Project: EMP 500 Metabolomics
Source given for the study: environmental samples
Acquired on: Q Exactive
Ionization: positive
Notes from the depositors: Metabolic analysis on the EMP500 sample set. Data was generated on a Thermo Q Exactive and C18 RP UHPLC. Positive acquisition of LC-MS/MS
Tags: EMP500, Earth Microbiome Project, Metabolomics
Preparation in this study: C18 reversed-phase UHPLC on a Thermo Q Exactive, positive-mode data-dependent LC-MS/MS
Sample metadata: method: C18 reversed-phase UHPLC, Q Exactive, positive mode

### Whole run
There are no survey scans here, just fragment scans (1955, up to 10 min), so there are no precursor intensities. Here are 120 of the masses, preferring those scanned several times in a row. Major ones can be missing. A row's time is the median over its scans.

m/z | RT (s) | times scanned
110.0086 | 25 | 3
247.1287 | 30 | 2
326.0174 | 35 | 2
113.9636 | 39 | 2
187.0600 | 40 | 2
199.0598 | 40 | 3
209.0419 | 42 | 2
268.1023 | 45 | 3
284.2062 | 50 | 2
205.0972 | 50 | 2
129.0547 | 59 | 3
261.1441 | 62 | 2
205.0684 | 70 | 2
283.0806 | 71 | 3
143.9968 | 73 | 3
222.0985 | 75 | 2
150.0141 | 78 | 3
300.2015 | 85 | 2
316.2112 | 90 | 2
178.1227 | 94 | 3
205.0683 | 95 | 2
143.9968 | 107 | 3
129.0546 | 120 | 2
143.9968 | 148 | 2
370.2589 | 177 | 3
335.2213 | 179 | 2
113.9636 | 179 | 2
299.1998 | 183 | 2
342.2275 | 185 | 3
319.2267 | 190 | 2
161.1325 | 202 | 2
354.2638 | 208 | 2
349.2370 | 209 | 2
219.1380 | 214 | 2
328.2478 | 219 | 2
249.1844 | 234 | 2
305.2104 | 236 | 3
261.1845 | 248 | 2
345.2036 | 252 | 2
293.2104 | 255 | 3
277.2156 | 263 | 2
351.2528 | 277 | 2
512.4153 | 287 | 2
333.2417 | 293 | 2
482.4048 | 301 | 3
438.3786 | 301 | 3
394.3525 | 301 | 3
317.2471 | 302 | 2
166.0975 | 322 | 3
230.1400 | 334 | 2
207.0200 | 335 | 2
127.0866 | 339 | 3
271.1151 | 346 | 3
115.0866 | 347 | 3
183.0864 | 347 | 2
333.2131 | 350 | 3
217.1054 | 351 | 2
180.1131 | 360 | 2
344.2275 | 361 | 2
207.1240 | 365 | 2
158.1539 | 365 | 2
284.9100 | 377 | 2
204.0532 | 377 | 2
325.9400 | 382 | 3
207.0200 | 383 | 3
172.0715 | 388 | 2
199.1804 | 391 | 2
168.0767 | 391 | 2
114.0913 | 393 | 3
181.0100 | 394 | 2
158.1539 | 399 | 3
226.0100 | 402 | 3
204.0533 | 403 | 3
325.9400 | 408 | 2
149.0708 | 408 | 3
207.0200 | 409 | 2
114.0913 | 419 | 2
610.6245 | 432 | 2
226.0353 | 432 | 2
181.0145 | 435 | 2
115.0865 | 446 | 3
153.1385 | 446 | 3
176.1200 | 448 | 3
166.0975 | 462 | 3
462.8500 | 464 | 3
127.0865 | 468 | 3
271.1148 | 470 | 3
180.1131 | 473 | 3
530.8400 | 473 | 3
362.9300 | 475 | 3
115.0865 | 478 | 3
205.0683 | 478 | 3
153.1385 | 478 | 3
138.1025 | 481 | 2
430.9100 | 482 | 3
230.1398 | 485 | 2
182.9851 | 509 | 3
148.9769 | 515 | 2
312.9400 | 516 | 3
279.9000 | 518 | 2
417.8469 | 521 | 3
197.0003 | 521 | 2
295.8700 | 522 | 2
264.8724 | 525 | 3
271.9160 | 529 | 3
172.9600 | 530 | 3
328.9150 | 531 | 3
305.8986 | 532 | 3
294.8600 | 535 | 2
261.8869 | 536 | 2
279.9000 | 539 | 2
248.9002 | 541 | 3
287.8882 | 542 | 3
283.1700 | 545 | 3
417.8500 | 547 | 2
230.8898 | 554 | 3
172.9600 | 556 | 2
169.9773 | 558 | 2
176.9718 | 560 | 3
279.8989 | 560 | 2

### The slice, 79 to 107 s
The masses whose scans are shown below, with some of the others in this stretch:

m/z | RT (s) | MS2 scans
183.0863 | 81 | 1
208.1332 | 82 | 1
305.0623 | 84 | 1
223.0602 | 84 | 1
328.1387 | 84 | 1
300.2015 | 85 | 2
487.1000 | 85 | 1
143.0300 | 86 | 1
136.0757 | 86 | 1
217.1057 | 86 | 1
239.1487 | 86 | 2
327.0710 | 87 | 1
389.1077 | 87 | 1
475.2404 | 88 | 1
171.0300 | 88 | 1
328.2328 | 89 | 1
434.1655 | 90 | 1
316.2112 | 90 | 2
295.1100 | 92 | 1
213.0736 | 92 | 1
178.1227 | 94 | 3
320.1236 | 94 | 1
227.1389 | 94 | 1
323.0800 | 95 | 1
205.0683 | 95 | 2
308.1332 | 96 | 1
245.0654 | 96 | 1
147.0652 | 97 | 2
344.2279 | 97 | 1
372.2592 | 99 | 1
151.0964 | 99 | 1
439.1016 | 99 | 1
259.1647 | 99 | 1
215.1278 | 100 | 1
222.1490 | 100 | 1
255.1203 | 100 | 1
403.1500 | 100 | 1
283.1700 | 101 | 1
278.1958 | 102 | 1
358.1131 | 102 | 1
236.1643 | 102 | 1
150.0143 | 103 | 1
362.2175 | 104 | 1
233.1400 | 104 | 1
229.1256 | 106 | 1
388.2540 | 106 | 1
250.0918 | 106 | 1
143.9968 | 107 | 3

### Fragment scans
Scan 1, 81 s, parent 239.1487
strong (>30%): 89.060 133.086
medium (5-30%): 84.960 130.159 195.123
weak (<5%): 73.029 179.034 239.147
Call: Likely pentaethylene glycol, OCCOCCOCCOCCOCCO or a close isomer (C10H22O6, [M+H]+). Confidence 0.81.
Peak assignments:
73.029: C3H5O2+
89.060: C4H9O2+
133.086: C6H13O3+
195.123: C8H19O5+ (loss of C2H4O)
239.147: C10H23O6+ precursor
Chance of each structure for C10H22O6 [M+H]+:
pentaethylene glycol, OCCOCCOCCOCCOCCO (0.43)
something else (0.57)

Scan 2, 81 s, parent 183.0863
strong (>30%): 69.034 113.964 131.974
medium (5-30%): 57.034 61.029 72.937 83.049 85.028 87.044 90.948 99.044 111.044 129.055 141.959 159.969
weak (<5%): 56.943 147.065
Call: Ion formula C6H15O6+; adduct and structure open. Some main peaks are unassigned, so the spectrum may be mixed.

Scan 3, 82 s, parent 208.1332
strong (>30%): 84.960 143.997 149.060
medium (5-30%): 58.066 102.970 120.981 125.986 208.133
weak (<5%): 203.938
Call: Tentative composition C12H18NO2+. Some main peaks are unassigned, so the spectrum may be mixed.

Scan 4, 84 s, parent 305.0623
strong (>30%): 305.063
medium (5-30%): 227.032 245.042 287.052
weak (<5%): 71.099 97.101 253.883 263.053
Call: Ion C13H14NaO7+, likely [M+Na]+ of C13H14O7; structure open. Confidence 0.84.
Peak assignments:
227.032: C11H8NaO4+ (loss of C2H6O3)
245.042: C11H10NaO5+ (loss of C2H4O2)
263.053: C11H12NaO6+ (loss of C2H2O)
287.052: C13H12NaO6+ (loss of H2O)
305.063: C13H14NaO7+ precursor

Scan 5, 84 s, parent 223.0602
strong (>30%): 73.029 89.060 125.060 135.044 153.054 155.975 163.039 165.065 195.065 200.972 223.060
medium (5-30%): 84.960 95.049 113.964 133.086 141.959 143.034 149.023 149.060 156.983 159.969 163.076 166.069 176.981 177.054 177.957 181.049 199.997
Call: Ion C11H11O5+, likely [M+H]+ of C11H10O5; structure open. Confidence 0.72.
Peak assignments:
73.029: C3H5O2+
95.049: C6H7O+
125.060: C7H9O2+ (loss of C4H2O3)
135.044: C8H7O2+ (loss of C3H4O3)
143.034: C6H7O4+ (loss of C5H4O)
149.023: C8H5O3+ (loss of C3H6O2)
149.060: C9H9O2+ (loss of C2H2O3)
153.054: C8H9O3+ (loss of C3H2O2)
163.039: C9H7O3+ (loss of C2H4O2)
177.054: C10H9O3+ (loss of CH2O2)
181.049: C9H9O4+ (loss of C2H2O)
195.065: C10H11O4+ (loss of CO)
223.060: C11H11O5+ precursor

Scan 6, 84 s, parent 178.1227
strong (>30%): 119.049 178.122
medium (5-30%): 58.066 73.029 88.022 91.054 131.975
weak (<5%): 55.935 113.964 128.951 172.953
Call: Ion formula C11H16NO+; adduct and structure open. Confidence 1.00.
Peak assignments:
58.066: C3H8N+
91.054: C7H7+ (loss of C4H9NO)
119.049: C8H7O+ (loss of C3H9N)
178.122: C11H16NO+ precursor
Chance of each structure for C11H16NO [M]+:
trimethyl(phenacyl)azanium, C[N+](C)(C)CC(=O)c1ccccc1 (0.40)
(2-formylphenyl)methyl-trimethylazanium, C[N+](C)(C)Cc1ccccc1C=O (0.14)
(3-formylphenyl)methyl-trimethylazanium, C[N+](C)(C)Cc1cccc(C=O)c1 (0.10)
(4-formylphenyl)methyl-trimethylazanium, C[N+](C)(C)Cc1ccc(C=O)cc1 (0.03)
something else (0.33)

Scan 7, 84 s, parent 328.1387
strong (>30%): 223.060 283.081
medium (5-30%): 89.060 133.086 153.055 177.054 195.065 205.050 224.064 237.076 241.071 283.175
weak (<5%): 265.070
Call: Ion C15H22NO7+, likely [M+NH4]+ of C15H18O7; structure open. Confidence 0.97.
Peak assignments:
89.060: C4H9O2+
133.086: C6H13O3+
153.055: C8H9O3+
177.054: C10H9O3+
195.065: C10H11O4+
223.060: C11H11O5+
237.076: C12H13O5+ (loss of C3H9NO2)
241.071: C11H13O6+ (loss of C4H9NO)
265.070: C13H13O6+
283.081: C13H15O7+ (loss of C2H7N)

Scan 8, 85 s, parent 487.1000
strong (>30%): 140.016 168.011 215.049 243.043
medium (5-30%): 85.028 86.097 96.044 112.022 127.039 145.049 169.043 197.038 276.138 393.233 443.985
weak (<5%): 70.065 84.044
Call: Small ions: 86.097 C5H12N+, 85.028 C4H5O2+. Ranked ion formulas (unconfirmed): C19H23N2O11S+ 0.08.

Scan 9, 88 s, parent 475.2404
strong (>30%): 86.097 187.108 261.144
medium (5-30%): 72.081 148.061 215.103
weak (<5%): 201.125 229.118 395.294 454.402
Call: Ion C20H35N4O9+, likely [M+H]+ of C20H34N4O9; structure open. Confidence 0.94. Likely class: Polypeptides.
Peak assignments:
72.081: C4H10N+
86.097: C5H12N+
148.061: C5H10NO4+
187.108: C8H15N2O3+
215.103: C9H15N2O4+
229.118: C10H17N2O4+
261.144: C11H21N2O5+

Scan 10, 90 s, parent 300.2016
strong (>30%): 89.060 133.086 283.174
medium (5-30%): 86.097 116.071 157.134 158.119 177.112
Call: Ion formula C12H30NO7+; adduct and structure open. Confidence 1.00. Likely class: Organooxygen compounds.
Peak assignments:
89.060: C4H9O2+
133.086: C6H13O3+
283.174: C12H27O7+ (loss of NH3)

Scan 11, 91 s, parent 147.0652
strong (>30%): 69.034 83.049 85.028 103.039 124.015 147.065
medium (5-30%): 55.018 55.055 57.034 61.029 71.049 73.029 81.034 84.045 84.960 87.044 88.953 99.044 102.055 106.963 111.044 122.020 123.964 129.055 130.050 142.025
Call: Ion formula C6H11O4+; adduct and structure open. Possibly formed in the source. Confidence 1.00.
Peak assignments:
55.018: C3H3O+ (loss of C3H8O3)
55.055: C4H7+ (loss of C2H4O4)
57.034: C3H5O+ (loss of C3H6O3)
61.029: C2H5O2+ (loss of C4H6O2)
69.034: C4H5O+ (loss of C2H6O3)
71.049: C4H7O+ (loss of C2H4O3)
73.029: C3H5O2+ (loss of C3H6O2)
81.034: C5H5O+
83.049: C5H7O+ (loss of CH2O2 + H2O)
85.028: C4H5O2+ (loss of C2H6O2)
87.044: C4H7O2+ (loss of C2H4O2)
99.044: C5H7O2+ (loss of CH4O2)
103.039: C4H7O3+ (loss of C2H4O)
111.044: C6H7O2+ (loss of 2 H2O)
129.055: C6H9O3+ (loss of H2O)
147.065: C6H11O4+ precursor

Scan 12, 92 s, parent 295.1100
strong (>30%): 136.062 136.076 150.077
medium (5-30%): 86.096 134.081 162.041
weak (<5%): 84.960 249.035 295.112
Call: Small ions: 136.076 C8H10NO+, 134.081 C5H12NO3+, 86.096 C5H12N+. Possible markers: 136.076 (tyrosine immonium).

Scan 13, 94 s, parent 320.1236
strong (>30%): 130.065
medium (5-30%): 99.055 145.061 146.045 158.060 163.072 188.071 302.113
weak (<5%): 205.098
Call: Ion C15H18N3O5+, likely [M+H]+ of C15H17N3O5; structure open. Confidence 0.98. Likely class: Carboxylic acids and derivatives.
Peak assignments:
99.055: C4H7N2O+
130.065: C9H8N+
145.061: C5H9N2O3+
146.045: C5H8NO4+
158.060: C10H8NO+
163.072: C5H11N2O4+
188.071: C11H10NO2+
205.098: C11H13N2O2+
302.113: C15H16N3O4+ (loss of H2O)

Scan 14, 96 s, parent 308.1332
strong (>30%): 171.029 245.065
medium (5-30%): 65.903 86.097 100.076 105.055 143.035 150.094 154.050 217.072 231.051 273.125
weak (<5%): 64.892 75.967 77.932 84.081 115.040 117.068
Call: Ion C12H22NO8+, likely [M+NH4]+ of C12H18O8; structure open. Some main peaks are unassigned, so the spectrum may be mixed.

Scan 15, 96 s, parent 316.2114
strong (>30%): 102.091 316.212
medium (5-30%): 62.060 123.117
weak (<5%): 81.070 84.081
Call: Ion C16H30NO5+, likely [M+H]+ of C16H29NO5; structure open. Confidence 0.91.
Peak assignments:
62.060: C2H8NO+
81.070: C6H9+
84.081: C5H10N+
102.091: C5H12NO+
123.117: C9H15+
316.212: C16H30NO5+ precursor
Chance of each structure for C16H29NO5 [M+H]+:
COC(=O)CCC(=O)OCCN1C(C)(C)CC(O)CC1(C)C (0.11)
CC1(C)CC(OC(=O)CCCC(=O)O)CC(C)(C)N1CCO (in silico) (0.03)
COC(=O)CCC(=O)OC1CC(C)(C)N(CCO)C(C)(C)C1 (in silico) (0.03)
something else (0.83)

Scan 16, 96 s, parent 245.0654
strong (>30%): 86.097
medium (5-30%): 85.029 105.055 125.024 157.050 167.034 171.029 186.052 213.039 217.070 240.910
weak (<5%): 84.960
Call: Precursor loses CO to 217.070, CH4O to 213.039. Small ions: 125.024 C6H5O3+, 105.055 C4H9O3+, 85.029 C4H5O2+.

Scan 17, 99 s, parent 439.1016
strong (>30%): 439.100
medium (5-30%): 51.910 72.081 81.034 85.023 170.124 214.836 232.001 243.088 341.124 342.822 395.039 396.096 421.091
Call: Ion formula C17H20N4O8P+; adduct and structure open. Confidence 0.93.
Peak assignments:
72.081: C4H10N+
81.034: C5H5O+
232.001: C7H7NO6P+
243.088: C12H11N4O2+
341.124: C17H17N4O4+ (loss of H3PO4)
395.039: C14H12N4O8P+ (loss of C3H8)
396.096: C16H19N3O7P+ (loss of HNCO)
421.091: C17H18N4O7P+ (loss of H2O)
439.100: C17H20N4O8P+ precursor

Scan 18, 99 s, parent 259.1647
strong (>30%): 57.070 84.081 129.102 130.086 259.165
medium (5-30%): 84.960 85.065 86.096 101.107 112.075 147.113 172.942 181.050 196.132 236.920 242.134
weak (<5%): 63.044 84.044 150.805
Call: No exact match. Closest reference: Lys-C4:0, CCCC(=O)NC(CCCCN)C(=O)O ([M+H]+ 217.1547), shifted by +42.0106 (+C2H2O). Ion C12H23N2O4+, neutral C12H22N2O4. The link is tentative.
Peak assignments:
84.081: C5H10N+
85.065: C5H9O+
86.096: C5H12N+
101.107: C5H13N2+
112.075: C6H10NO+
129.102: C6H13N2O+
130.086: C6H12NO2+
147.113: C6H15N2O2+
196.132: C11H18NO2+ (loss of CH5NO2)
259.165: C12H23N2O4+ precursor

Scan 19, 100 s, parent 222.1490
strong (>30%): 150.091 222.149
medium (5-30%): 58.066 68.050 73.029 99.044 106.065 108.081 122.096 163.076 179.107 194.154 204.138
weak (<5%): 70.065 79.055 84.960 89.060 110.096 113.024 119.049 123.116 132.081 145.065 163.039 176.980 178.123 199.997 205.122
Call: Tentative composition C13H20NO2+. Confidence 0.59.
Peak assignments:
58.066: C3H8N+
68.050: C4H6N+
70.065: C4H8N+
73.029: C3H5O2+
79.055: C6H7+
99.044: C5H7O2+
106.065: C7H8N+
108.081: C7H10N+
110.096: C7H12N+
119.049: C8H7O+
122.096: C8H12N+
123.116: C9H15+ (loss of C4H5NO2)
132.081: C9H10N+ (loss of C4H10O2)
145.065: C10H9O+
150.091: C9H12NO+ (loss of C4H8O)
163.076: C10H11O2+ (loss of C3H9N)
178.123: C11H16NO+ (loss of C2H4O)
179.107: C11H15O2+ (loss of C2H5N)
194.154: C12H20NO+ (loss of CO)
204.138: C13H18NO+ (loss of H2O)
205.122: C13H17O2+ (loss of NH3)
222.149: C13H20NO2+ precursor

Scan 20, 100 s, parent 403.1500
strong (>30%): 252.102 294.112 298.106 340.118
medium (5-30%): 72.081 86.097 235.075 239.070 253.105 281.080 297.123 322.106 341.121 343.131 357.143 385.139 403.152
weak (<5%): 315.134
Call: Tentative composition C20H23N2O7+. Confidence 0.69.
Peak assignments:
72.081: C4H10N+
86.097: C5H12N+
235.075: C16H11O2+
239.070: C15H11O3+
252.102: C16H14NO2+
281.080: C17H13O4+
294.112: C18H16NO3+
297.123: C17H17N2O3+
298.106: C17H16NO4+
315.134: C17H19N2O4+ (loss of C3H4O3)
322.106: C19H16NO4+
340.118: C19H18NO5+ (loss of CH5NO2)
343.131: C18H19N2O5+ (loss of C2H4O2)
357.143: C19H21N2O5+ (loss of CH2O2)
385.139: C20H21N2O6+ (loss of H2O)
403.152: C20H23N2O7+ precursor
Chance of each structure for C20H22N2O7 [M+H]+:
CC(=O)NC(Cc1ccc(O)c(-c2cc(CC(N)C(=O)O)ccc2O)c1)C(=O)O (in silico) (0.12)
something else (0.88)

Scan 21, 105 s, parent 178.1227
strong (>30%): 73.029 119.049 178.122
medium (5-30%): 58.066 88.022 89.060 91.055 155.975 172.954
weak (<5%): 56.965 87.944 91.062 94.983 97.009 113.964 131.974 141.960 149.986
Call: Ion formula C11H16NO+; adduct and structure open. Confidence 1.00.
Peak assignments:
58.066: C3H8N+
91.055: C7H7+ (loss of C4H9NO)
119.049: C8H7O+ (loss of C3H9N)
178.122: C11H16NO+ precursor
Chance of each structure for C11H16NO [M]+:
trimethyl(phenacyl)azanium, C[N+](C)(C)CC(=O)c1ccccc1 (0.40)
(2-formylphenyl)methyl-trimethylazanium, C[N+](C)(C)Cc1ccccc1C=O (0.14)
(3-formylphenyl)methyl-trimethylazanium, C[N+](C)(C)Cc1cccc(C=O)c1 (0.10)
(4-formylphenyl)methyl-trimethylazanium, C[N+](C)(C)Cc1ccc(C=O)cc1 (0.03)
something else (0.33)

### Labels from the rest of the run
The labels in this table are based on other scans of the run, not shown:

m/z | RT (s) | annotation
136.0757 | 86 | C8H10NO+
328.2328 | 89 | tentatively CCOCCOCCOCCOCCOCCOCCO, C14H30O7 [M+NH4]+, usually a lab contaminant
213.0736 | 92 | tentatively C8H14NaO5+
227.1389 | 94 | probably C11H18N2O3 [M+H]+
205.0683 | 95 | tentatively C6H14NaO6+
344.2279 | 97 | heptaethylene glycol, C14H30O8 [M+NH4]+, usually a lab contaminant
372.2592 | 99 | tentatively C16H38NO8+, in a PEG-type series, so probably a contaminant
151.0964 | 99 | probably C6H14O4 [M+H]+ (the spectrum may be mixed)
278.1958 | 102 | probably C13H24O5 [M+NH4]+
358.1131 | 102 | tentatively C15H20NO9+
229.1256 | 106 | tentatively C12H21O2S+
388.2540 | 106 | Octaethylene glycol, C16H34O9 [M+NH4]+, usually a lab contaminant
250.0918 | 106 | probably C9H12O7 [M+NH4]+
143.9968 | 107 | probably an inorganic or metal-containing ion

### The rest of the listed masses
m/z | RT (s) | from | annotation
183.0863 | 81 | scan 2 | probably C6H15O6+ (the spectrum may be mixed)
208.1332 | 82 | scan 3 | tentatively C12H18NO2+ (the spectrum may be mixed)
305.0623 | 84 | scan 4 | probably C13H14O7 [M+Na]+
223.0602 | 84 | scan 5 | probably C11H10O5 [M+H]+
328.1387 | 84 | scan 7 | probably C15H18O7 [M+NH4]+
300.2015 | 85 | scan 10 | C12H30NO7+
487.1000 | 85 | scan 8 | unknown
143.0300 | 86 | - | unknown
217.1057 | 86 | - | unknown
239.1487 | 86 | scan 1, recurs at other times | likely pentaethylene glycol or an isomer, C10H22O6 [M+H]+, usually a lab contaminant (perhaps background, or a peak's tail)
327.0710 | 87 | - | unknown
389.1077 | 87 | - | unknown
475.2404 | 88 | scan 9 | probably C20H34N4O9 [M+H]+
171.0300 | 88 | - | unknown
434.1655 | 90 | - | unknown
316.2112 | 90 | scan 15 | probably C16H29NO5 [M+H]+
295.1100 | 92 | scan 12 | unknown
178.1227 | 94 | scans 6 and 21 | C11H16NO+
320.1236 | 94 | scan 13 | probably C15H17N3O5 [M+H]+
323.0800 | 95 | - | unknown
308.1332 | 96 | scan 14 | probably C12H18O8 [M+NH4]+ (the spectrum may be mixed)
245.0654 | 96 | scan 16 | unknown
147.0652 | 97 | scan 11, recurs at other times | C6H11O4+ (perhaps background, or a peak's tail)
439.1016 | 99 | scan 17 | C17H20N4O8P+
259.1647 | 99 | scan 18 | probably C12H22N2O4 [M+H]+
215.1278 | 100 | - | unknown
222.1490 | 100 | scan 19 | tentatively C13H20NO2+
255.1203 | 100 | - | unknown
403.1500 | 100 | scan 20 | tentatively C20H23N2O7+
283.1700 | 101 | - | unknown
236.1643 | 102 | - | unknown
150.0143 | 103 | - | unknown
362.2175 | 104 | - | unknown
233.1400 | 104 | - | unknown